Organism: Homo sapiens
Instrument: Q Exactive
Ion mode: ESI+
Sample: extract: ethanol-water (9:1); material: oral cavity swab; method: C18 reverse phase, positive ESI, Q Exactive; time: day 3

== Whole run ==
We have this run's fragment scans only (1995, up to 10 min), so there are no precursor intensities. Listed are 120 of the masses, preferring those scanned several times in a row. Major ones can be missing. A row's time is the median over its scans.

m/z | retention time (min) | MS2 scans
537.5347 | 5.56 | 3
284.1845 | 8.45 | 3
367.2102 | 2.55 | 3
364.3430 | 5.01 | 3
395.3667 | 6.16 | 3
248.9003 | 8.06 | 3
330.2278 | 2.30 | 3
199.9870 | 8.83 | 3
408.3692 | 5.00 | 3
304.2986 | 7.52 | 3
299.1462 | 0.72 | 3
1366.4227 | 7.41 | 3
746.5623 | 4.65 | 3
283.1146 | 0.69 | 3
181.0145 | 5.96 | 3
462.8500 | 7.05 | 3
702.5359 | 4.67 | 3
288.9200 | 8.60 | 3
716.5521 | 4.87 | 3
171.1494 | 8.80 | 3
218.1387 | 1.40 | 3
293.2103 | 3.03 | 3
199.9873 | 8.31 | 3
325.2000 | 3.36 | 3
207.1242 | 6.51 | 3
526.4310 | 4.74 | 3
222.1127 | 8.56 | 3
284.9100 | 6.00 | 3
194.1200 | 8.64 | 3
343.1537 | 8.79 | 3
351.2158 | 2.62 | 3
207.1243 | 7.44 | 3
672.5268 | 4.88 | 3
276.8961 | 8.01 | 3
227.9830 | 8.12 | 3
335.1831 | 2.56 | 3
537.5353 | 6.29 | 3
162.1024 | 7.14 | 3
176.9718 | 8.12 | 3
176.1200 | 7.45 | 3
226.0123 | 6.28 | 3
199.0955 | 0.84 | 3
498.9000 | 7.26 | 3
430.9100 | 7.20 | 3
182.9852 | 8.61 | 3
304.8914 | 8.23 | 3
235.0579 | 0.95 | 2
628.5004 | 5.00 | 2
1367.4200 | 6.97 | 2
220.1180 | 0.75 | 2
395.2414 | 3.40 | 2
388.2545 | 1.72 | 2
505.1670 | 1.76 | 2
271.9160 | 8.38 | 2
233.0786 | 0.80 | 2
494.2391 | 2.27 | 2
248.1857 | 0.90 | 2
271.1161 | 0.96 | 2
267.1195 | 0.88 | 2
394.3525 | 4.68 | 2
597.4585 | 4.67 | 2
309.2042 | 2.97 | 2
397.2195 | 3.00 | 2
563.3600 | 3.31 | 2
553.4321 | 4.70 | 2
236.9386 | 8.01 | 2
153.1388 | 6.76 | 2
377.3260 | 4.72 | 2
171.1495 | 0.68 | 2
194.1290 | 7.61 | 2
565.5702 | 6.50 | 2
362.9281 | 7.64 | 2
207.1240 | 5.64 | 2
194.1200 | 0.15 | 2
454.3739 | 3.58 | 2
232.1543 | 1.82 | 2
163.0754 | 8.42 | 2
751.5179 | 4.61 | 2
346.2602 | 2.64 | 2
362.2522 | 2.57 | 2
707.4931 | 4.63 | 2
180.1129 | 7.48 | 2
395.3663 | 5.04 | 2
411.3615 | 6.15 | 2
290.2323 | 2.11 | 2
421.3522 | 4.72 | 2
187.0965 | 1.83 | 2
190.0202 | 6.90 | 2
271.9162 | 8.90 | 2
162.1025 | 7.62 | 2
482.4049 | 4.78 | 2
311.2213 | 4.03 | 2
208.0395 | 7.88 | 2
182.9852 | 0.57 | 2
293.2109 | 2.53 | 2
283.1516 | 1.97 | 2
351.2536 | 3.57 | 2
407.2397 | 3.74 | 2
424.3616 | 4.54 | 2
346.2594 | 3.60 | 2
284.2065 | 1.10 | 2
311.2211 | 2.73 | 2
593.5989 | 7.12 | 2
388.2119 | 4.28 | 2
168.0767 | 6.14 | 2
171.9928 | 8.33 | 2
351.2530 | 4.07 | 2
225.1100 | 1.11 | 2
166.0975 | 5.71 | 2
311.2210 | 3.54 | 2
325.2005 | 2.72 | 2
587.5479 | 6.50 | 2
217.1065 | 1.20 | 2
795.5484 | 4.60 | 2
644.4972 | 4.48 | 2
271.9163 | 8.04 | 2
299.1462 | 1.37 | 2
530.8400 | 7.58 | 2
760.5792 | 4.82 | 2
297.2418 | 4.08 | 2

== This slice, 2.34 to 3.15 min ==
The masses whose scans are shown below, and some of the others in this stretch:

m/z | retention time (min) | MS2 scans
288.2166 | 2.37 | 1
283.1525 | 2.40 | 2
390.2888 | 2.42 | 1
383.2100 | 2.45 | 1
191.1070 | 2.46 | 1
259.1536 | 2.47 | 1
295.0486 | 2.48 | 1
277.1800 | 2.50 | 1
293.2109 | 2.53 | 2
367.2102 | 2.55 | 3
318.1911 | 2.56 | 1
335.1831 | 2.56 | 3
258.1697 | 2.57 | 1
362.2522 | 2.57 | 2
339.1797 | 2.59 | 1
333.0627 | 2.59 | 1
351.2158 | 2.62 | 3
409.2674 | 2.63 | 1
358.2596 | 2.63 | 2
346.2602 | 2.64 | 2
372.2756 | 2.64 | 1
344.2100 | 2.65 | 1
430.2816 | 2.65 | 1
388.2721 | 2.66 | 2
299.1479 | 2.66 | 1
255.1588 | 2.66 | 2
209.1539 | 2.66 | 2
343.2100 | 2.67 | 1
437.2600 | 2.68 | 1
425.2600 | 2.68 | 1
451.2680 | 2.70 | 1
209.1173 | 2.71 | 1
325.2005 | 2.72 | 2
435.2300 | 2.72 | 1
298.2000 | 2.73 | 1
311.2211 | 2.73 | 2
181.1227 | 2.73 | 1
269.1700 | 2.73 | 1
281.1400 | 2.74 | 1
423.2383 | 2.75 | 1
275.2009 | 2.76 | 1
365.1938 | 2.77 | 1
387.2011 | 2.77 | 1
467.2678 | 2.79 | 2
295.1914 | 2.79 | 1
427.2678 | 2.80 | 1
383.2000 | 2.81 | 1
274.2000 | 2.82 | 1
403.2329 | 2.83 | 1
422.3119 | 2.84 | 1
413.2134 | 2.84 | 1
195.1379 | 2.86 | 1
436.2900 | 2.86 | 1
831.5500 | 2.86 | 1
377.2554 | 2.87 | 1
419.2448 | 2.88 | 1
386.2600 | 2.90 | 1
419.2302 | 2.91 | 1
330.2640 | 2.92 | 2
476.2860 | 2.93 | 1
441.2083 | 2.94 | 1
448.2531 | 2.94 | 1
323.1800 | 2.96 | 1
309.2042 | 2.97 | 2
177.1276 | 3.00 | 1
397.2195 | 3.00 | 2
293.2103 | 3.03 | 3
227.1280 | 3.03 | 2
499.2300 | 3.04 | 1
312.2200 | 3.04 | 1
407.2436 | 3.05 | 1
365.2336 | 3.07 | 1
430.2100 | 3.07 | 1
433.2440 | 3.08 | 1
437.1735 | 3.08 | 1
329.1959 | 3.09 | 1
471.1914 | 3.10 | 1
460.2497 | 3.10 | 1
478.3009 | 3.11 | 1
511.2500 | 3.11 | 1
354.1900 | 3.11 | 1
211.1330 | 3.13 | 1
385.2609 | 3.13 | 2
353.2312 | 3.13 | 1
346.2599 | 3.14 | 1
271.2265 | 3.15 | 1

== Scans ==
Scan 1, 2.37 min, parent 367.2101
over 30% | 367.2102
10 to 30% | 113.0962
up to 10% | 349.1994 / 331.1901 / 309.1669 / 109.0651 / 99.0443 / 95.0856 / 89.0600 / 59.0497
C18H32NaO6+; most likely C18H32O6 as [M+Na]+. No structure assigned. This ion alone may not settle the call.
Assigned peaks:
  59.0497 = C3H7O+
  89.0600 = C4H9O2+
  95.0856 = C7H11+
  99.0443 = C5H7O2+
  109.0651 = C7H9O+
  113.0962 = C7H13O+
  309.1669 = C15H26NaO5+ loss of C3H6O
  349.1994 = C18H30NaO5+ loss of H2O
  367.2102 = C18H32NaO6+ precursor

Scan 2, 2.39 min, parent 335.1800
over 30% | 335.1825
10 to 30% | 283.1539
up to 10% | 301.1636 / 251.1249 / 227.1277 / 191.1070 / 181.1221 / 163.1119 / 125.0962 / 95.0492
Tentative composition C17H28NaO5+. This scan alone may not settle the call.
Assigned peaks:
  95.0492 = C6H7O+
  125.0962 = C8H13O+
  163.1119 = C11H15O+
  181.1221 = C11H17O2+
  191.1070 = C12H15O2+
  227.1277 = C12H19O4+
  251.1249 = C12H20NaO4+ loss of C5H8O
  335.1825 = C17H28NaO5+ precursor

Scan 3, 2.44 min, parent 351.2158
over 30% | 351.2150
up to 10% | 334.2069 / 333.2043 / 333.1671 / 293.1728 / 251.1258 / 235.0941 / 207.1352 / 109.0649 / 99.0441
C18H32NaO5+; most likely C18H32O5 as [M+Na]+. No structure assigned.
Assigned peaks:
  99.0441 = C5H7O2+
  109.0649 = C7H9O+
  207.1352 = C11H20NaO2+
  235.0941 = C11H16NaO4+
  251.1258 = C12H20NaO4+
  333.2043 = C18H30NaO4+ loss of H2O
  351.2150 = C18H32NaO5+ precursor

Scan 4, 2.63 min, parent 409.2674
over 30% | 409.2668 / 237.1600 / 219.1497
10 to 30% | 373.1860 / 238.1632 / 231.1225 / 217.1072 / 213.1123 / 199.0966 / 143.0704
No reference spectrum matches. No confident formula.

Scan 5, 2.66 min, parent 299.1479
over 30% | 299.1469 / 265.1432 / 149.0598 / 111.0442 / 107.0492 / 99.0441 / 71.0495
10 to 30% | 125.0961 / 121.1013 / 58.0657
Composition C15H23O6+; not identified further. This ion alone may not settle the call.
Assigned peaks:
  71.0495 = C4H7O+
  99.0441 = C5H7O2+
  107.0492 = C7H7O+
  111.0442 = C6H7O2+
  121.1013 = C9H13+
  125.0961 = C8H13O+
  149.0598 = C9H9O2+
  299.1469 = C15H23O6+ precursor

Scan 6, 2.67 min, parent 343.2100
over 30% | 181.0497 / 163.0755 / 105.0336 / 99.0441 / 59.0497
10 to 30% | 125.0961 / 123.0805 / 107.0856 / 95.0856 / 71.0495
Tentative composition C18H31O6+.
Assigned peaks:
  59.0497 = C3H7O+
  71.0495 = C4H7O+
  95.0856 = C7H11+
  99.0441 = C5H7O2+
  105.0336 = C7H5O+
  107.0856 = C8H11+
  123.0805 = C8H11O+
  125.0961 = C8H13O+
  163.0755 = C10H11O2+
  181.0497 = C9H9O4+

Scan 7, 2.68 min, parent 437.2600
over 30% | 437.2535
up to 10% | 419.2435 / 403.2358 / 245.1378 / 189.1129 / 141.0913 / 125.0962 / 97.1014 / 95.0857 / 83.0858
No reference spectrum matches. No confident formula. Small ions: 97.1014 C7H13+, 95.0857 C7H11+, 83.0858 C6H11+.

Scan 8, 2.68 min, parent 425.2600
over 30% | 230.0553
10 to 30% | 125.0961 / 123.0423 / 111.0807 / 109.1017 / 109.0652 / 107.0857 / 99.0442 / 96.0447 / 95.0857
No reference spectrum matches. No confident formula. Small ions: 109.1017 C8H13+, 107.0857 C8H11+, 95.0857 C7H11+.

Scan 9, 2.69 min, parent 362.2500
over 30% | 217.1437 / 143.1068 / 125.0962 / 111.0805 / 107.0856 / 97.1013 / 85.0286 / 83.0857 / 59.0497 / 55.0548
This mass peaks at the same time as that of scan 1, and the two masses fit one molecule, C18H32O6, as [M+Na]+ there and [M+NH4]+ here. From this scan alone: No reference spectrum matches. No confident formula. Small ions: 107.0856 C8H11+, 97.1013 C7H13+, 85.0286 C4H5O2+, 83.0857 C6H11+, 59.0497 C3H7O+, 55.0548 C4H7+.

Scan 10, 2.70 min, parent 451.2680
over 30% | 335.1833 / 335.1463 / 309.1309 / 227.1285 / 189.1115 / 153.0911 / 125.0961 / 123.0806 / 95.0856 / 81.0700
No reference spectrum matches. Formula candidates: C23H40NaO7+ 0.25. Small ions: 95.0856 C7H11+, 81.0700 C6H9+.

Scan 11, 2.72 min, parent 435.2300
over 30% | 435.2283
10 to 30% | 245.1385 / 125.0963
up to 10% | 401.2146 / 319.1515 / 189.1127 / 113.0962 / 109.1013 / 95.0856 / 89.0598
Tentative composition C26H36KO3+. This ion alone may not settle the call.
Assigned peaks:
  95.0856 = C7H11+
  109.1013 = C8H13+
  113.0962 = C7H13O+
  125.0963 = C8H13O+
  435.2283 = C26H36KO3+ precursor

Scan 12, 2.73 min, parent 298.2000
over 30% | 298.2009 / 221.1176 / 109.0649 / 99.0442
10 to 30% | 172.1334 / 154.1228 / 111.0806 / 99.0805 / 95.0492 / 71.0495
Composition C16H28NO4+; not identified further.
Assigned peaks:
  71.0495 = C4H7O+
  95.0492 = C6H7O+
  99.0442 = C5H7O2+
  99.0805 = C6H11O+
  109.0649 = C7H9O+
  111.0806 = C7H11O+
  154.1228 = C9H16NO+
  172.1334 = C9H18NO2+
  221.1176 = C13H17O3+
  298.2009 = C16H28NO4+ precursor

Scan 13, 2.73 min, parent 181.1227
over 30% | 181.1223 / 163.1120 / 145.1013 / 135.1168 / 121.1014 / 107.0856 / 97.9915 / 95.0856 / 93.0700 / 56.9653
Composition C11H17O2+; not identified further.
Assigned peaks:
  93.0700 = C7H9+ loss of C4H8O2
  95.0856 = C7H11+ loss of C4H6O2
  107.0856 = C8H11+ loss of C3H6O2
  121.1014 = C9H13+ loss of C2H4O2
  135.1168 = C10H15+ loss of CH2O2
  145.1013 = C11H13+ loss of 2 H2O
  163.1120 = C11H15O+ loss of H2O
  181.1223 = C11H17O2+ precursor

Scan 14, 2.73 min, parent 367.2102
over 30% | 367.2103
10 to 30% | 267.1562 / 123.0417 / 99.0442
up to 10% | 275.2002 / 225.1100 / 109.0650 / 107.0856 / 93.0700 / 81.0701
Tentative composition C20H31O6+. This scan alone may not settle the call.
Assigned peaks:
  81.0701 = C6H9+
  93.0700 = C7H9+
  99.0442 = C5H7O2+
  107.0856 = C8H11+
  109.0650 = C7H9O+
  275.2002 = C18H27O2+ loss of C2H4O4
  367.2103 = C20H31O6+ precursor

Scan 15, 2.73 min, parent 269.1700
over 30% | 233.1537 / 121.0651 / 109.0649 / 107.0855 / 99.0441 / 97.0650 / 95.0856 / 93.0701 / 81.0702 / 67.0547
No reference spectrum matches. No confident formula. Small ions: 107.0855 C8H11+, 95.0856 C7H11+, 93.0701 C7H9+, 81.0702 C6H9+, 67.0547 C5H7+.

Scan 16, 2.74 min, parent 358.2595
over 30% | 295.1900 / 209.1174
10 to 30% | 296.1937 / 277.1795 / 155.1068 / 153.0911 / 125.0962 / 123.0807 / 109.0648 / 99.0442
C19H36NO5+; most likely C19H32O5 as [M+NH4]+. No structure assigned. This scan alone may not settle the call.
Assigned peaks:
  99.0442 = C5H7O2+
  109.0648 = C7H9O+
  123.0807 = C8H11O+
  125.0962 = C8H13O+
  153.0911 = C9H13O2+
  155.1068 = C9H15O2+
  277.1795 = C17H25O3+
  295.1900 = C17H27O4+

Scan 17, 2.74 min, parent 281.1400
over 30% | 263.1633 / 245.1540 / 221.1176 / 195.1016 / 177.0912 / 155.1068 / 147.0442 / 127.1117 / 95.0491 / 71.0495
C15H21O5+; most likely C15H20O5 as [M+H]+. No structure assigned.
Chance of each structure for C15H20O5 [M+H]+:
  Phaseic acid, CC(C=CC1(O)C2(C)COC1(C)CC(=O)C2)=CC(=O)O: 0.31
  none of these: 0.69
Assigned peaks:
  71.0495 = C4H7O+
  95.0491 = C6H7O+
  127.1117 = C8H15O+
  147.0442 = C9H7O2+
  155.1068 = C9H15O2+
  177.0912 = C11H13O2+
  195.1016 = C11H15O3+ loss of C4H6O2
  221.1176 = C13H17O3+ loss of C2H4O2

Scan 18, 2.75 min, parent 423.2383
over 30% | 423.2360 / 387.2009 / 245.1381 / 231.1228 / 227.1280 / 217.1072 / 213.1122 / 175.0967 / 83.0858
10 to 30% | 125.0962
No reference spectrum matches. Formula candidates: C23H35O7+ 0.43; C24H31N4O3+ 0.19. Small ions: 83.0858 C6H11+.

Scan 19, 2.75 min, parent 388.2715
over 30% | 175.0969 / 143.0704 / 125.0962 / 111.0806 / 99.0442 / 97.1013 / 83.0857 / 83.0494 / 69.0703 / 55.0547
Tentative composition C20H38NO6+. This ion alone may not settle the call.
Assigned peaks:
  55.0547 = C4H7+
  69.0703 = C5H9+
  83.0494 = C5H7O+
  83.0857 = C6H11+
  97.1013 = C7H13+
  99.0442 = C5H7O2+
  111.0806 = C7H11O+
  125.0962 = C8H13O+
  143.0704 = C7H11O3+
  175.0969 = C8H15O4+

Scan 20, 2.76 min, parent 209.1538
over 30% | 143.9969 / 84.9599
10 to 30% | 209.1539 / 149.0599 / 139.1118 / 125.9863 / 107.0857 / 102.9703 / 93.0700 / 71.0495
C13H21O2+; most likely C13H20O2 as [M+H]+. No structure assigned. Much of the strong signal is not assigned to this ion.

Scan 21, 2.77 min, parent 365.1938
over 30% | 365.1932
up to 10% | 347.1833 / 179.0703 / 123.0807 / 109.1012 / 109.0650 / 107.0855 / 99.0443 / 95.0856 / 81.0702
Tentative composition C20H29O6+. This scan alone may not settle the call.
Assigned peaks:
  81.0702 = C6H9+
  95.0856 = C7H11+
  99.0443 = C5H7O2+
  107.0855 = C8H11+
  109.0650 = C7H9O+
  109.1012 = C8H13+
  123.0807 = C8H11O+
  179.0703 = C10H11O3+
  347.1833 = C20H27O5+ loss of H2O
  365.1932 = C20H29O6+ precursor

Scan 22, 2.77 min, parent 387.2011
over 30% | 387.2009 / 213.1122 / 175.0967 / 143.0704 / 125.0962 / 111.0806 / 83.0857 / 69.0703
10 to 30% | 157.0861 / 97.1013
C19H31O8+; most likely C19H30O8 as [M+H]+. No structure assigned. This scan alone may not settle the call.
Assigned peaks:
  69.0703 = C5H9+
  83.0857 = C6H11+
  97.1013 = C7H13+
  111.0806 = C7H11O+
  125.0962 = C8H13O+
  143.0704 = C7H11O3+
  157.0861 = C8H13O3+
  175.0967 = C8H15O4+
  213.1122 = C11H17O4+
  387.2009 = C19H31O8+ precursor

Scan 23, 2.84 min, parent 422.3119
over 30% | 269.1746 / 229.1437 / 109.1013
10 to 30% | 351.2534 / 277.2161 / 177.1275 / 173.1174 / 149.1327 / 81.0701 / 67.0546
Likely the lipid MG 18:1;O3 (C21H40O7, [M+NH4]+).
Assigned peaks:
  67.0546 = C5H7+
  81.0701 = C6H9+
  109.1013 = C8H13+
  149.1327 = C11H17+
  173.1174 = C9H17O3+
  177.1275 = C12H17O+
  229.1437 = C12H21O4+
  277.2161 = C18H29O2+
  351.2534 = C21H35O4+

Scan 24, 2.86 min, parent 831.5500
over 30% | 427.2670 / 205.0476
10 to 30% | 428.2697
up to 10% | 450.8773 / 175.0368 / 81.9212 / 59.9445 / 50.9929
Comes out with scan 23, and together they fit one molecule, C21H40O7, as [M+NH4]+ there and [2M+Na]+ here. So this ion is probably C42H80NaO14+.

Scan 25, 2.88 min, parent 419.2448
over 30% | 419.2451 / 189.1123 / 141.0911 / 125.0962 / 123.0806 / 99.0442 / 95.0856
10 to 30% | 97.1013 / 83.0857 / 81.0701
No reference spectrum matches. Formula candidates: C24H35O6+ 0.26. Small ions: 97.1013 C7H13+, 95.0856 C7H11+, 83.0857 C6H11+, 81.0701 C6H9+.

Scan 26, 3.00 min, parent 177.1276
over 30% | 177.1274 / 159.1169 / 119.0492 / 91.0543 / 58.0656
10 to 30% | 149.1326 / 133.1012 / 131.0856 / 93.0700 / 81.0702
Composition C12H17O+; not identified further.
Assigned peaks:
  81.0702 = C6H9+ loss of C6H8O
  91.0543 = C7H7+ loss of C5H10O
  93.0700 = C7H9+ loss of C5H8O
  119.0492 = C8H7O+ loss of C4H10
  131.0856 = C10H11+ loss of C2H6O
  133.1012 = C10H13+ loss of C2H4O
  149.1326 = C11H17+ loss of CO
  159.1169 = C12H15+ loss of H2O
  177.1274 = C12H17O+ precursor

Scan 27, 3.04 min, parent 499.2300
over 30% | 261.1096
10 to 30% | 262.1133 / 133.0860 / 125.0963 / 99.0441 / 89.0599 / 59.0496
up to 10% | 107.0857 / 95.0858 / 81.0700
C26H36NaO8+; most likely C13H18O4 as [2M+Na]+. No structure assigned. This ion alone may not settle the call.
Assigned peaks:
  59.0496 = C3H7O+
  81.0700 = C6H9+
  89.0599 = C4H9O2+
  95.0858 = C7H11+
  99.0441 = C5H7O2+
  107.0857 = C8H11+
  125.0963 = C8H13O+
  133.0860 = C6H13O3+
  261.1096 = C13H18NaO4+

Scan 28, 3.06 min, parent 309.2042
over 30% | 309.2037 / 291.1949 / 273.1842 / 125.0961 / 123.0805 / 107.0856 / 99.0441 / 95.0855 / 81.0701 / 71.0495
Composition C18H29O4+; not identified further.
Assigned peaks:
  71.0495 = C4H7O+
  81.0701 = C6H9+
  95.0855 = C7H11+
  99.0441 = C5H7O2+
  107.0856 = C8H11+
  123.0805 = C8H11O+
  125.0961 = C8H13O+
  273.1842 = C18H25O2+ loss of 2 H2O
  291.1949 = C18H27O3+ loss of H2O
  309.2037 = C18H29O4+ precursor

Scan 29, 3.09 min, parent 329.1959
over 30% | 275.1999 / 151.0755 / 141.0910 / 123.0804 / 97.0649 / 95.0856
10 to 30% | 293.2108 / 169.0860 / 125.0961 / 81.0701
C17H29O6+; most likely C17H28O6 as [M+H]+. No structure assigned.
Assigned peaks:
  81.0701 = C6H9+
  95.0856 = C7H11+
  97.0649 = C6H9O+
  123.0804 = C8H11O+
  125.0961 = C8H13O+
  141.0910 = C8H13O2+
  151.0755 = C9H11O2+
  169.0860 = C9H13O3+

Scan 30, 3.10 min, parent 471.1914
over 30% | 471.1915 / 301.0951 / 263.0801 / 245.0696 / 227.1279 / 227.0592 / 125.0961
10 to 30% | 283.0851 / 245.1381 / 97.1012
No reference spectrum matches. No confident formula. Small ions: 97.1012 C7H13+.

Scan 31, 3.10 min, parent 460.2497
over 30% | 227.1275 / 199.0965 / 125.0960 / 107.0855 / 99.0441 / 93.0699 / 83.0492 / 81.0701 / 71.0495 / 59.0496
Tentative composition C22H38NO9+.
Assigned peaks:
  59.0496 = C3H7O+
  71.0495 = C4H7O+
  81.0701 = C6H9+
  83.0492 = C5H7O+
  93.0699 = C7H9+
  99.0441 = C5H7O2+
  107.0855 = C8H11+
  125.0960 = C8H13O+
  199.0965 = C10H15O4+
  227.1275 = C12H19O4+

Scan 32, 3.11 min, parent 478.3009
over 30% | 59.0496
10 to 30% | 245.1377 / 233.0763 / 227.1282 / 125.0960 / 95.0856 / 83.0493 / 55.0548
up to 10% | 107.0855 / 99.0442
C23H44NO9+; most likely C23H40O9 as [M+NH4]+. No structure assigned.
Assigned peaks:
  55.0548 = C4H7+
  59.0496 = C3H7O+
  83.0493 = C5H7O+
  95.0856 = C7H11+
  99.0442 = C5H7O2+
  107.0855 = C8H11+
  125.0960 = C8H13O+
  227.1282 = C12H19O4+
  245.1377 = C12H21O5+

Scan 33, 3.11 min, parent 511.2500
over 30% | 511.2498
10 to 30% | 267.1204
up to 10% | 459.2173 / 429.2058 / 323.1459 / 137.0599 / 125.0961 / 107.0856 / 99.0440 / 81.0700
Tentative composition C24H40NaO10+. This scan alone may not settle the call.
Assigned peaks:
  81.0700 = C6H9+
  99.0440 = C5H7O2+
  107.0856 = C8H11+
  125.0961 = C8H13O+
  137.0599 = C8H9O2+
  267.1204 = C12H20NaO5+
  323.1459 = C15H24NaO6+
  459.2173 = C20H36NaO10+ loss of C4H4
  511.2498 = C24H40NaO10+ precursor

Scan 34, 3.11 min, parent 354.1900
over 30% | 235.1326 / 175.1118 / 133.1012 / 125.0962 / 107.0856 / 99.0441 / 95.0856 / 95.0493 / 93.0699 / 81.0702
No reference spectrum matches. Formula candidates: C18H28NO6+ 0.64. Assuming C18H28NO6+: assigned product ions: 235.1326 C14H19O3+, 175.1118 C12H15O+, 133.1012 C10H13+, 125.0962 C8H13O+, 107.0856 C8H11+, 99.0441 C5H7O2+, 95.0856 C7H11+, 95.0493 C6H7O+, 93.0699 C7H9+, 81.0702 C6H9+.

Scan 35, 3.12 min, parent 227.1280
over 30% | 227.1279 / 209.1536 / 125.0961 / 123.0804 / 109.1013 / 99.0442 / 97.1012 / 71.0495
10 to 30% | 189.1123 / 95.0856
Composition C12H19O4+; not identified further. Possibly formed in the source.
Assigned peaks:
  71.0495 = C4H7O+
  95.0856 = C7H11+
  97.1012 = C7H13+
  99.0442 = C5H7O2+
  109.1013 = C8H13+
  123.0804 = C8H11O+
  125.0961 = C8H13O+
  189.1123 = C9H17O4+ loss of C3H2
  227.1279 = C12H19O4+ precursor

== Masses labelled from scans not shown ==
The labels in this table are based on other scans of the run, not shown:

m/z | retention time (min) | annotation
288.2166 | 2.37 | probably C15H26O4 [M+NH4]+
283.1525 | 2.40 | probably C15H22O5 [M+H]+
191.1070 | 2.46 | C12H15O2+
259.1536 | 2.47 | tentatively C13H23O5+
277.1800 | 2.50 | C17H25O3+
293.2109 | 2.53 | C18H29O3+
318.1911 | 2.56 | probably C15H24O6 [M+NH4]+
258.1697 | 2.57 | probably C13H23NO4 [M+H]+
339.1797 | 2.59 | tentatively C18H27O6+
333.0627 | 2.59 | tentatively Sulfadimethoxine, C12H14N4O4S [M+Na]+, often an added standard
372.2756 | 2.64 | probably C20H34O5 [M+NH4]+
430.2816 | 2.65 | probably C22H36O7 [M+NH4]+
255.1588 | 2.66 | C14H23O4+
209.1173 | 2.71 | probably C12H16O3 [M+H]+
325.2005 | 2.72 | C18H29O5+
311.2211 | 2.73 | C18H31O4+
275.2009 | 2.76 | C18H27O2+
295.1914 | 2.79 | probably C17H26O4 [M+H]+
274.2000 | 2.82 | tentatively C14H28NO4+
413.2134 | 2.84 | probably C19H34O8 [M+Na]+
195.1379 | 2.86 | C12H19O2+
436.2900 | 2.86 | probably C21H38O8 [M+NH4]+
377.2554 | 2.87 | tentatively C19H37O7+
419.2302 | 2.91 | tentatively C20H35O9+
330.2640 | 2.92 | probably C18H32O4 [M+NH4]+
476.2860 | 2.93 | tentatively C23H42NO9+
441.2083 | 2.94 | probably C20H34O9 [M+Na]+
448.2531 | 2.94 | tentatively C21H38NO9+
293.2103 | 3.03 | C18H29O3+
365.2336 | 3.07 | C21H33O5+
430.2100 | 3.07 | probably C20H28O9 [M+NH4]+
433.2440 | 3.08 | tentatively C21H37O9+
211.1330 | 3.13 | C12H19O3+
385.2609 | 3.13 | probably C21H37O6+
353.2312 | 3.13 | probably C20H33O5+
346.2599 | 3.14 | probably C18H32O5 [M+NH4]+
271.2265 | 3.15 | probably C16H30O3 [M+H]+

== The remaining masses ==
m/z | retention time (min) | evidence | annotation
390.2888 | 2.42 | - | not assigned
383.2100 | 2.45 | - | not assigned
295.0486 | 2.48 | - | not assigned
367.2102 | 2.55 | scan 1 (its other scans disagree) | probably C18H32O6 [M+Na]+
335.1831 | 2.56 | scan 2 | tentatively C17H28NaO5+
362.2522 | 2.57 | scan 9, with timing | probably [M+NH4]+ of the molecule that gives 367.2102 (C18H32O6)
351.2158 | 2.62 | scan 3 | probably C18H32O5 [M+Na]+
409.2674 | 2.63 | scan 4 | not assigned
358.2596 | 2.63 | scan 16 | probably C19H32O5 [M+NH4]+
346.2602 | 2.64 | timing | probably [M+NH4]+ of the molecule that gives 351.2158 (C18H32O5)
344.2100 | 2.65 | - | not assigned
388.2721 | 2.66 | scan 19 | tentatively C20H38NO6+
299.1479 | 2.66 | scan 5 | probably C15H23O6+
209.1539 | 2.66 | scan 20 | probably C13H20O2 [M+H]+ (the spectrum may be mixed)
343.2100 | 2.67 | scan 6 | tentatively C18H31O6+
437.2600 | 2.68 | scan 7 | not assigned
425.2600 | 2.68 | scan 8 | not assigned
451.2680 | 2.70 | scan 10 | not assigned
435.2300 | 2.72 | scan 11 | tentatively C26H36KO3+
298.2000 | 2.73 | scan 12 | C16H28NO4+
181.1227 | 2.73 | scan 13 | C11H17O2+
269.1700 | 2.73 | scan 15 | not assigned
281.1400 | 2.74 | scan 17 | probably C15H20O5 [M+H]+
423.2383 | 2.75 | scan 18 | not assigned
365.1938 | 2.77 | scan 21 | tentatively C20H29O6+
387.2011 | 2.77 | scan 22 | probably C19H30O8 [M+H]+
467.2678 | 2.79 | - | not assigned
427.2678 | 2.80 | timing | probably [M+Na]+ of the molecule that gives 422.3119 (likely MG 18:1;O3)
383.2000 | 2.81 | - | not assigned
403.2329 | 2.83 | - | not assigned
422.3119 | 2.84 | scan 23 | likely MG 18:1;O3, C21H40O7 [M+NH4]+
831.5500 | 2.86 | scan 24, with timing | probably [2M+Na]+ of the molecule that gives 422.3119 (likely MG 18:1;O3)
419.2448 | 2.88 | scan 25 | not assigned
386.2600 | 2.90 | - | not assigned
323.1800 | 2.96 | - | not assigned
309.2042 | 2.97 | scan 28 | C18H29O4+
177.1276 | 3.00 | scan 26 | C12H17O+
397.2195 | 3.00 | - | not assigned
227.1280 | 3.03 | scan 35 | C12H19O4+
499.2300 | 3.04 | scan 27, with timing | probably C13H18O4 [2M+Na]+, though it may just be [M+K]+ of the molecule that gives 478.3009 (C23H40O9)
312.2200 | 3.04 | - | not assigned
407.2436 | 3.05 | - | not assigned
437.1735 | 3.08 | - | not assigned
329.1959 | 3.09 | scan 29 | probably C17H28O6 [M+H]+
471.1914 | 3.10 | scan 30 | not assigned
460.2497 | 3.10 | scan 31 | tentatively C22H38NO9+
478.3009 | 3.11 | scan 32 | probably C23H40O9 [M+NH4]+
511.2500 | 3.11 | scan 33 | tentatively C24H40NaO10+
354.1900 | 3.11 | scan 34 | not assigned

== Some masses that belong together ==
- At 2.55 min, 2 masses probably come from one molecule, C18H32O6: 367.2102 [M+Na]+ and 362.2522 [M+NH4]+.
- At 2.62 min, 2 masses probably come from one molecule, C18H32O5: 351.2158 [M+Na]+ and 346.2602 [M+NH4]+.
- At 2.84 min, 3 masses probably come from one molecule, likely MG 18:1;O3 (C21H40O7): 422.3119 [M+NH4]+, 427.2678 [M+Na]+ and 831.5500 [2M+Na]+.